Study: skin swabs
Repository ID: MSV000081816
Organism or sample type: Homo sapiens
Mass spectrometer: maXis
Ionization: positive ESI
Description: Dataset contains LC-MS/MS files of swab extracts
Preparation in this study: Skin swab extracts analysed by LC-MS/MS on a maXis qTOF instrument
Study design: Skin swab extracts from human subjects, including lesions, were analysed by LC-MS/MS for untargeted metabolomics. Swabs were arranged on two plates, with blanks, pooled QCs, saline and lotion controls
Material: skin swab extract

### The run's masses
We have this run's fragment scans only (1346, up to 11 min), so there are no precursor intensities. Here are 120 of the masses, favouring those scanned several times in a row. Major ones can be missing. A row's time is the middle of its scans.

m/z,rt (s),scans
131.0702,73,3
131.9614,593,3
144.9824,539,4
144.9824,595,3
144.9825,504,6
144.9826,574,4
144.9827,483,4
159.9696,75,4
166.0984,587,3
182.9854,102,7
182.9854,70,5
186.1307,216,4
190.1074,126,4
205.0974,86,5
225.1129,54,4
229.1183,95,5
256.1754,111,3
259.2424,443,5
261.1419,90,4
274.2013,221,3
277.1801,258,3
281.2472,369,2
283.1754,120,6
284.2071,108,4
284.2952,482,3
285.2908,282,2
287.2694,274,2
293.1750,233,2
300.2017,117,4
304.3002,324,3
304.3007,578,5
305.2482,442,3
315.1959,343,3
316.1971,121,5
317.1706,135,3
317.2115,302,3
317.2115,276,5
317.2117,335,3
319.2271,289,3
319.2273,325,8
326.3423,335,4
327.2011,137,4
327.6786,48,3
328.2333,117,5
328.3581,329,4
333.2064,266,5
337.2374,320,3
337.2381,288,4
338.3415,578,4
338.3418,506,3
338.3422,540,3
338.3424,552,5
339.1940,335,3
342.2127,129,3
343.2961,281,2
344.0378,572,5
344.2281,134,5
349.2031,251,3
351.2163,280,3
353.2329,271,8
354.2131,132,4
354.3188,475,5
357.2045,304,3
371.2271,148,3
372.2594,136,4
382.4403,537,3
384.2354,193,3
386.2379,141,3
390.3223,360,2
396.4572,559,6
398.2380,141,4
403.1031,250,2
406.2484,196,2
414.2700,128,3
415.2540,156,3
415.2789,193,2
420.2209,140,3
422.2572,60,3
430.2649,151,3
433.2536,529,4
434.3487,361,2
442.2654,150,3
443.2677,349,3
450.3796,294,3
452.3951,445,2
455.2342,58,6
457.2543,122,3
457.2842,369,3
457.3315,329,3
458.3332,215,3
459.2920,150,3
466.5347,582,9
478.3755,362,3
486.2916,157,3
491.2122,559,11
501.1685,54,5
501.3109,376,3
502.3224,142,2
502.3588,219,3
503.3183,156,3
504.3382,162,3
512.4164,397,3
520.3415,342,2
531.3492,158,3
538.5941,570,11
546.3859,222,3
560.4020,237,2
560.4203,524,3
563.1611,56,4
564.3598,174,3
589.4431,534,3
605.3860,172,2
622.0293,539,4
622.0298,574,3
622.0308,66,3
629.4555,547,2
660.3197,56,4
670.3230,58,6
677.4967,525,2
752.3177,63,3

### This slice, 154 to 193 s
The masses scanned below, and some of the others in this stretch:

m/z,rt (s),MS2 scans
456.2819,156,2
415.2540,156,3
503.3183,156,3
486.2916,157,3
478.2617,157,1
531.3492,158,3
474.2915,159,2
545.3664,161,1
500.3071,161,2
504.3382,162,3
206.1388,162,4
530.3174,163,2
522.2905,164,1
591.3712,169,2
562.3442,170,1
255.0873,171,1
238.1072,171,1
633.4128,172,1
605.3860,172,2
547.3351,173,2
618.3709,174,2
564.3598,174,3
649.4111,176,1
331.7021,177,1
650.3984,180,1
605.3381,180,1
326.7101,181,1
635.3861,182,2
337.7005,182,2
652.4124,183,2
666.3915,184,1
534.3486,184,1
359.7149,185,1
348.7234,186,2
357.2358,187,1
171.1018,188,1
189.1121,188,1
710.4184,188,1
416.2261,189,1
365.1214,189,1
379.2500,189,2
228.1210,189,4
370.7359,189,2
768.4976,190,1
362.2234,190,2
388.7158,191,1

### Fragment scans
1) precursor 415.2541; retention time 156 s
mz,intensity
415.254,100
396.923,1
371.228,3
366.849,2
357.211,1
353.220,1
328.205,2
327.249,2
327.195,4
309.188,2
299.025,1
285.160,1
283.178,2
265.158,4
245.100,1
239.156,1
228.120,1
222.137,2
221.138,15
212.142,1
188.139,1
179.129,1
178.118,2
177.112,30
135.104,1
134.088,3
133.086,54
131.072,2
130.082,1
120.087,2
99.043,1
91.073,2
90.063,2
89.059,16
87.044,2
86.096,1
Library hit: Nonaethylene glycol; C18H38O10; [M+H]+; OCCOCCOCCOCCOCCOCCOCCOCCOCCO.
Fragment ions:
  87.044 = C4H7O2+
  89.059 = C4H9O2+ (*CCOCCO)
  91.073 = C4H11O2+ (*CCOCCO)
  133.086 = C6H13O3+ (*CCOCCOCCO)
  177.112 = C8H17O4+ (*CCOCCOCCOCCO)
  221.138 = C10H21O5+ (*CCOCCOCCOCCOCCO)
  283.178 = C12H27O7+ (*OCCOCCOCCOCCOCCOCCO)
  309.188 = C14H29O7+ (*CCOCCOCCOCCOCCOCCOCCO)
  353.220 = C16H33O8+ (*CCOCCOCCOCCOCCOCCOCCOCCO)
  371.228 = C16H35O9+ (loss of C2H4O)
  415.254 = precursor

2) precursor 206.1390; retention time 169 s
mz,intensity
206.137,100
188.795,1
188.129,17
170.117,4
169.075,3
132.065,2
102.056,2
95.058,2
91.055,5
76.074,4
The ion is C9H20NO4+. Confidence 1.00.
Fragment ions:
  76.074 = C3H10NO+
  91.055 = C7H7+
  102.056 = C4H8NO2+
  132.065 = C5H10NO3+ (loss of C4H10O)
  170.117 = C9H16NO2+ (loss of 2 H2O)
  188.129 = C9H18NO3+ (loss of H2O)
  206.137 = precursor

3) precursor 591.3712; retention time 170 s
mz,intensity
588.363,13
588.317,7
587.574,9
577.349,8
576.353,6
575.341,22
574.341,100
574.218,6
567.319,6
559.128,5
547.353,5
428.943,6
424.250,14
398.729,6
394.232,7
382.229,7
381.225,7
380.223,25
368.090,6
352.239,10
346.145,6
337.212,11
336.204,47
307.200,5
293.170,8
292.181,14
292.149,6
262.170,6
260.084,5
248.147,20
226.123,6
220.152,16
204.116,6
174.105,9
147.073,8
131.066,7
Tentative composition C25H55N2O13+. Another ion of the same compound would help confirm this. Confidence 0.55.
Fragment ions:
  220.152 = C10H22NO4+
  226.123 = C15H16NO+
  248.147 = C11H22NO5+
  293.170 = C12H25N2O6+
  307.200 = C17H27N2O3+
  574.341 = C25H52NO13+ (loss of NH3)
  577.349 = C24H53N2O13+ (loss of CH2)

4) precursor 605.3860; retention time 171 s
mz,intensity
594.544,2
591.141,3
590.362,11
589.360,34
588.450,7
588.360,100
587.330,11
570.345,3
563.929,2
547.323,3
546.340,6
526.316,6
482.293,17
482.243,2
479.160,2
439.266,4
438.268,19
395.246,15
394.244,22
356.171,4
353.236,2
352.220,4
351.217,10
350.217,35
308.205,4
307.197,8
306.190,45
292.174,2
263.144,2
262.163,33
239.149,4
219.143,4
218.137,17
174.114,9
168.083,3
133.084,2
The ion is C26H57N2O13+. Another ion of the same compound would help confirm this. Confidence 0.94.
Fragment ions:
  218.137 = C10H20NO4+
  262.163 = C12H24NO5+
  306.190 = C14H28NO6+
  526.316 = C24H48NO11+
  588.360 = C26H54NO13+ (loss of NH3)

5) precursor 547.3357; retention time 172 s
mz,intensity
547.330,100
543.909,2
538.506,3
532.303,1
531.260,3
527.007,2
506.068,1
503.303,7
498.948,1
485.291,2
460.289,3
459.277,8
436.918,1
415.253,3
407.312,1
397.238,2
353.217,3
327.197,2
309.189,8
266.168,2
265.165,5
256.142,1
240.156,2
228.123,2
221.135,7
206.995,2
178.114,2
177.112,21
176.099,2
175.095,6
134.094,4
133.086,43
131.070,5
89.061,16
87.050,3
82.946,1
[M+H]+ of C24H50O13; best candidate, uncertain: dodecaethylene glycol, OCCOCCOCCOCCOCCOCCOCCOCCOCCOCCOCCOCCO. Confidence 0.68.
Fragment ions:
  89.061 = C4H9O2+
  131.070 = C6H11O3+
  133.086 = C6H13O3+
  175.095 = C8H15O4+
  177.112 = C8H17O4+
  265.165 = C12H25O6+
  309.189 = C14H29O7+
  353.217 = C16H33O8+
  397.238 = C18H37O9+
  415.253 = C18H39O10+
  459.277 = C20H43O11+ (loss of C4H8O2)
  485.291 = C22H45O11+ (loss of C2H6O2)
  503.303 = C22H47O12+ (loss of C2H4O)
  547.330 = precursor
Chance of each structure for C24H50O13 [M+H]+:
  0.68 dodecaethylene glycol, OCCOCCOCCOCCOCCOCCOCCOCCOCCOCCOCCOCCO
  0.32 none of these

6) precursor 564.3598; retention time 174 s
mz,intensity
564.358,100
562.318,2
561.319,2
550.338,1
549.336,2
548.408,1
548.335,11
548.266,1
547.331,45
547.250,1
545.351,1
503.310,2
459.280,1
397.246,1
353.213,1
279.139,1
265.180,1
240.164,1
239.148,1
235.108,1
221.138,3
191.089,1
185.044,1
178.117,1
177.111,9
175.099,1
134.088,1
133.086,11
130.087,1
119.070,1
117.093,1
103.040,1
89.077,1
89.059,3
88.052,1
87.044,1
Comes out with scan 5, and together they fit one molecule, C24H50O13, as [M+H]+ there and [M+NH4]+ here. Best structure, with high confidence: dodecaethylene glycol, OCCOCCOCCOCCOCCOCCOCCOCCOCCOCCOCCOCCO (C24H50O13, [M+NH4]+). Confidence 0.93.
Fragment ions:
  89.059 = C4H9O2+ (*CCOCCO)
  133.086 = C6H13O3+ (*CCOCCOCCO)
  177.111 = C8H17O4+ (*CCOCCOCCOCCO)
  221.138 = C10H21O5+ (*CCOCCOCCOCCOCCO)
  547.331 = C24H51O13+ (loss of NH3)
  564.358 = precursor
Chance of each structure for C24H50O13 [M+NH4]+:
  0.93 dodecaethylene glycol, OCCOCCOCCOCCOCCOCCOCCOCCOCCOCCOCCOCCO
  0.07 none of these

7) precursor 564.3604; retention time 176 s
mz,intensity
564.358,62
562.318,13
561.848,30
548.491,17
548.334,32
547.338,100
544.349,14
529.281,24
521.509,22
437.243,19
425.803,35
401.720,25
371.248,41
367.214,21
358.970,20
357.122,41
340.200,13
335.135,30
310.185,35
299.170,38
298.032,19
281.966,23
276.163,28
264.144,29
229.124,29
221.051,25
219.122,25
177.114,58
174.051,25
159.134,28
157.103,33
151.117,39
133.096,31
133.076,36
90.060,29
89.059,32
Appears at about the same time as scan 5, and together they fit one molecule, C24H50O13, as [M+H]+ there and [M+NH4]+ here. The ion is then C24H54NO13+.

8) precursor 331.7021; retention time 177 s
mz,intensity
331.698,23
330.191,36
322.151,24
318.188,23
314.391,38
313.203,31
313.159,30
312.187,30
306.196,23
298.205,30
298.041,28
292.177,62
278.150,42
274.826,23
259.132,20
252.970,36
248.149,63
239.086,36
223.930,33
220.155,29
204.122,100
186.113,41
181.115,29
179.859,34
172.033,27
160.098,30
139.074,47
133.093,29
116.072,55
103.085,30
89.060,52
Small ions: 116.072 C5H10NO2+, 103.085 C4H11N2O+, 89.060 C4H9O2+.

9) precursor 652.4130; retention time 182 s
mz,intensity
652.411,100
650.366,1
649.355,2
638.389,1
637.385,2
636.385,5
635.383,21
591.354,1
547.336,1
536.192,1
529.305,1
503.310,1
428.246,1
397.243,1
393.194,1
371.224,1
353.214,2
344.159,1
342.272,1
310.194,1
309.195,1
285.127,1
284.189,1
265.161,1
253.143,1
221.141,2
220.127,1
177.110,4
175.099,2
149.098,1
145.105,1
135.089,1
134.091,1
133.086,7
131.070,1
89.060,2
Likely HO-PEG14-OH, OCCOCCOCCOCCOCCOCCOCCOCCOCCOCCOCCOCCOCCOCCO (C28H58O15, [M+NH4]+). Confidence 0.80.
Fragment ions:
  89.060 = C4H9O2+ (*CCOCCO)
  131.070 = C6H11O3+
  133.086 = C6H13O3+ (*CCOCCOCCO)
  177.110 = C8H17O4+ (*CCOCCOCCOCCO)
  265.161 = C19H21O+
  547.336 = C24H51O13+ (*OCCOCCOCCOCCOCCOCCOCCOCCOCCOCCOCCOCCO)
  591.354 = C26H55O14+ (*OCCOCCOCCOCCOCCOCCOCCOCCOCCOCCOCCOCCOCCO)
  635.383 = C28H59O15+ (loss of NH3)
  652.411 = precursor
Chance of each structure for C28H58O15 [M+NH4]+:
  0.80 HO-PEG14-OH, OCCOCCOCCOCCOCCOCCOCCOCCOCCOCCOCCOCCOCCOCCO
  0.20 none of these

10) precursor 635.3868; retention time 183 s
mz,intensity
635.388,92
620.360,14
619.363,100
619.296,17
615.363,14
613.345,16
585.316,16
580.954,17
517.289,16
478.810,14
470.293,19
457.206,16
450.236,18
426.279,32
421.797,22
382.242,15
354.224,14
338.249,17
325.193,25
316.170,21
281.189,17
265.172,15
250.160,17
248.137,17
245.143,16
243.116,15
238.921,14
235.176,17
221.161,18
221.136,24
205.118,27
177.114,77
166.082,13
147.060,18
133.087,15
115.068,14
Comes out with scan 9, and together they fit one molecule, C28H58O15, as [M+NH4]+ there and [M+H]+ here. The ion is then C28H59O15+.

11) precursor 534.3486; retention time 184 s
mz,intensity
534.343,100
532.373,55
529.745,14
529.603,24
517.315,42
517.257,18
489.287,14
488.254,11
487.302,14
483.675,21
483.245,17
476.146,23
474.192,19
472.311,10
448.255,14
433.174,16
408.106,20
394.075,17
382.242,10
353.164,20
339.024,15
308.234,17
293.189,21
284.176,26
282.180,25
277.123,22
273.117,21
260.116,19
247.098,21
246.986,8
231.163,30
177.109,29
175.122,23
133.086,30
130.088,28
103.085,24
Precursor loses C2H7N to 489.287. Small ions: 130.088 C6H12NO2+, 103.085 C4H11N2O+.

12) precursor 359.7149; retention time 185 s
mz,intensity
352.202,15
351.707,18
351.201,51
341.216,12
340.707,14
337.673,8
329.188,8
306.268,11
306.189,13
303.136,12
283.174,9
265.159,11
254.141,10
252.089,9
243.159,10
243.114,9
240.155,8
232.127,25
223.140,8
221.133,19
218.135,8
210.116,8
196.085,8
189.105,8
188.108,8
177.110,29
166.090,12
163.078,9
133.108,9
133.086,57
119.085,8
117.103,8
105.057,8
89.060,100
Small ions: 117.103 C5H13N2O+, 89.060 C4H9O2+.

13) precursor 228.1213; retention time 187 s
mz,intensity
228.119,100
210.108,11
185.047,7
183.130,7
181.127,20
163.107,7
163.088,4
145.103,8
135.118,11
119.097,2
The ion is C9H19NNaO4+. Another ion of the same compound would help confirm this.

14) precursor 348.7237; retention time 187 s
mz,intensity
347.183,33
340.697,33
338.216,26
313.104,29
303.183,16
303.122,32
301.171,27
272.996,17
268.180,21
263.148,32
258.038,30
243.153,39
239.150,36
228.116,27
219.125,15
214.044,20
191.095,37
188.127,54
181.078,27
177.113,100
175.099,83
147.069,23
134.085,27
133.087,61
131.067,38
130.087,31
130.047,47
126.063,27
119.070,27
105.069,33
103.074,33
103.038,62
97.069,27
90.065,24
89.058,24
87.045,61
Small ions: 119.070 C5H11O3+, 103.038 C4H7O3+, 87.045 C4H7O2+.

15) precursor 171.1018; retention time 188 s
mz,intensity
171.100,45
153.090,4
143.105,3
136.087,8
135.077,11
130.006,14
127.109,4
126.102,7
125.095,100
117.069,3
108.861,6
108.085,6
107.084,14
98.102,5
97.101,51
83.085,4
The ion is C9H15O3+. Confidence 0.98.
Fragment ions:
  83.085 = C6H11+ (loss of C3H4O3)
  97.101 = C7H13+ (loss of C2H2O3)
  107.084 = C8H11+ (loss of CH2O2 + H2O)
  125.095 = C8H13O+ (loss of CH2O2)
  171.100 = precursor

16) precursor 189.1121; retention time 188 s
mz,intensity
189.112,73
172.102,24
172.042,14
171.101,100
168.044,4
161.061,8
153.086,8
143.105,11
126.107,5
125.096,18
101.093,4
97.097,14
[M+H]+ of C9H16O4; best candidate, uncertain: Azelaic acid, O=C(O)CCCCCCCC(=O)O. A better scan would help confirm this. Confidence 0.66.
Fragment ions:
  125.096 = C8H13O+ (loss of CH2O2 + H2O)
  143.105 = C8H15O2+ (loss of CH2O2)
  171.101 = C9H15O3+ (loss of H2O)
  189.112 = precursor
Chance of each structure for C9H16O4 [M+H]+:
  0.66 Azelaic acid, O=C(O)CCCCCCCC(=O)O
  0.34 none of these

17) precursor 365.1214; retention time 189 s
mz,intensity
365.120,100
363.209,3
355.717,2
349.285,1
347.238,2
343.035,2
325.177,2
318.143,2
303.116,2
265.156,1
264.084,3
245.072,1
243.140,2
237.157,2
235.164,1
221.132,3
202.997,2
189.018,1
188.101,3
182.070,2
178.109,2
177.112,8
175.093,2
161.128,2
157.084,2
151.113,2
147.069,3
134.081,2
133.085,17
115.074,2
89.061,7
Small ions: 134.081 C5H12NO3+, 89.061 C4H9O2+.

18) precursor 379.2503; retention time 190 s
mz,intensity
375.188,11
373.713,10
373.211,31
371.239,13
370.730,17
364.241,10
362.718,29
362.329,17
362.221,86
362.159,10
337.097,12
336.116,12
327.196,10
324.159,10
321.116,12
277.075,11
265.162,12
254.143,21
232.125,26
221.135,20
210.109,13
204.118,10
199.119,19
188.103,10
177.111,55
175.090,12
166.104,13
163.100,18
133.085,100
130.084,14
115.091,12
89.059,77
Precursor loses NH3 to 362.221. Small ions: 89.059 C4H9O2+.

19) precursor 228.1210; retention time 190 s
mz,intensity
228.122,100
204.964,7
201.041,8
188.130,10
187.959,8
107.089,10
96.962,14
The ion is C9H19NNaO4+. Another ion of the same compound would help confirm this.

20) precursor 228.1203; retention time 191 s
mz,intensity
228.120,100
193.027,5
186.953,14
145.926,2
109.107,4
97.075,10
The ion is C9H19NNaO4+. Another ion of the same compound would help confirm this.

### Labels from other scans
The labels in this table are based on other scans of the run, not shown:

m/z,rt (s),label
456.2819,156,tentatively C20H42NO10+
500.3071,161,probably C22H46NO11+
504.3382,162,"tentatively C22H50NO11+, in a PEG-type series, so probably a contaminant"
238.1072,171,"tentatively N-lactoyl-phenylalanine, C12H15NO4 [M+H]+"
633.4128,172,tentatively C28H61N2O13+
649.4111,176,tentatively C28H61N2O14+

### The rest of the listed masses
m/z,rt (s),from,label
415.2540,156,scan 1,"putatively Nonaethylene glycol, C18H38O10 [M+H]+, usually a lab contaminant"
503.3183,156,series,"probably a PEG-type polymer or detergent, one of a series with steps of C2H4O"
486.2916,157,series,"probably a PEG-type polymer or detergent, one of a series with steps of C2H4O"
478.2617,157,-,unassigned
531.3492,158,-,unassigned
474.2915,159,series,"probably a PEG-type polymer or detergent, one of a series with steps of C2H4O"
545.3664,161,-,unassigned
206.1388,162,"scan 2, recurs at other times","C9H20NO4+ (perhaps background, or a peak's tail)"
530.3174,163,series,"probably a PEG-type polymer or detergent, one of a series with steps of C2H4O"
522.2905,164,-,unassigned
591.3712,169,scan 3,tentatively C25H55N2O13+
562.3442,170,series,"probably a PEG-type polymer or detergent, one of a series with steps of C2H4O"
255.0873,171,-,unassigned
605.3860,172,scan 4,probably C26H57N2O13+
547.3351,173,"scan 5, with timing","probably [M+H]+ of the molecule that gives 564.3598 (dodecaethylene glycol), usually a lab contaminant"
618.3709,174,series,"probably a PEG-type polymer or detergent, one of a series with steps of C2H4O"
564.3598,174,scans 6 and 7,"dodecaethylene glycol, C24H50O13 [M+NH4]+, usually a lab contaminant"
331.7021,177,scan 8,unassigned
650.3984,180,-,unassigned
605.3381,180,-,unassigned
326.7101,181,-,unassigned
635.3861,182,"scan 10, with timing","probably [M+H]+ of the molecule that gives 652.4124 (likely HO-PEG14-OH), usually a lab contaminant"
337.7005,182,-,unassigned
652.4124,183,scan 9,"likely HO-PEG14-OH, C28H58O15 [M+NH4]+, usually a lab contaminant"
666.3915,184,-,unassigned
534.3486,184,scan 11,unassigned
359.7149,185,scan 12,unassigned
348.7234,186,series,"probably a PEG-type polymer or detergent, one of a series with steps of C2H4O"
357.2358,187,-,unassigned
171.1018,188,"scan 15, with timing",probably [M+H-H2O]+ of the molecule that gives 189.1121 (tentatively Azelaic acid)
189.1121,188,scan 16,"tentatively Azelaic acid, C9H16O4 [M+H]+"
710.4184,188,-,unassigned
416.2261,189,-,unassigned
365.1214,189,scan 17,unassigned
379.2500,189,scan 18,unassigned
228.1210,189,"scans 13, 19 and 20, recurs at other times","probably C9H19NNaO4+ (perhaps background, or a peak's tail)"
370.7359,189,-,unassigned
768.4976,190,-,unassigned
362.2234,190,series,"probably a PEG-type polymer or detergent, one of a series with steps of C2H4O"
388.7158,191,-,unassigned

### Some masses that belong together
- At 174 s, 2 masses probably come from one molecule, dodecaethylene glycol (C24H50O13), usually a lab contaminant: 564.3598 [M+NH4]+ and 547.3351 [M+H]+.
- At 183 s, 2 masses probably come from one molecule, likely HO-PEG14-OH (C28H58O15), usually a lab contaminant: 652.4124 [M+NH4]+ and 635.3861 [M+H]+.
- At 188 s, 2 masses probably come from one molecule, tentatively Azelaic acid (C9H16O4): 189.1121 [M+H]+ and 171.1018 [M+H-H2O]+.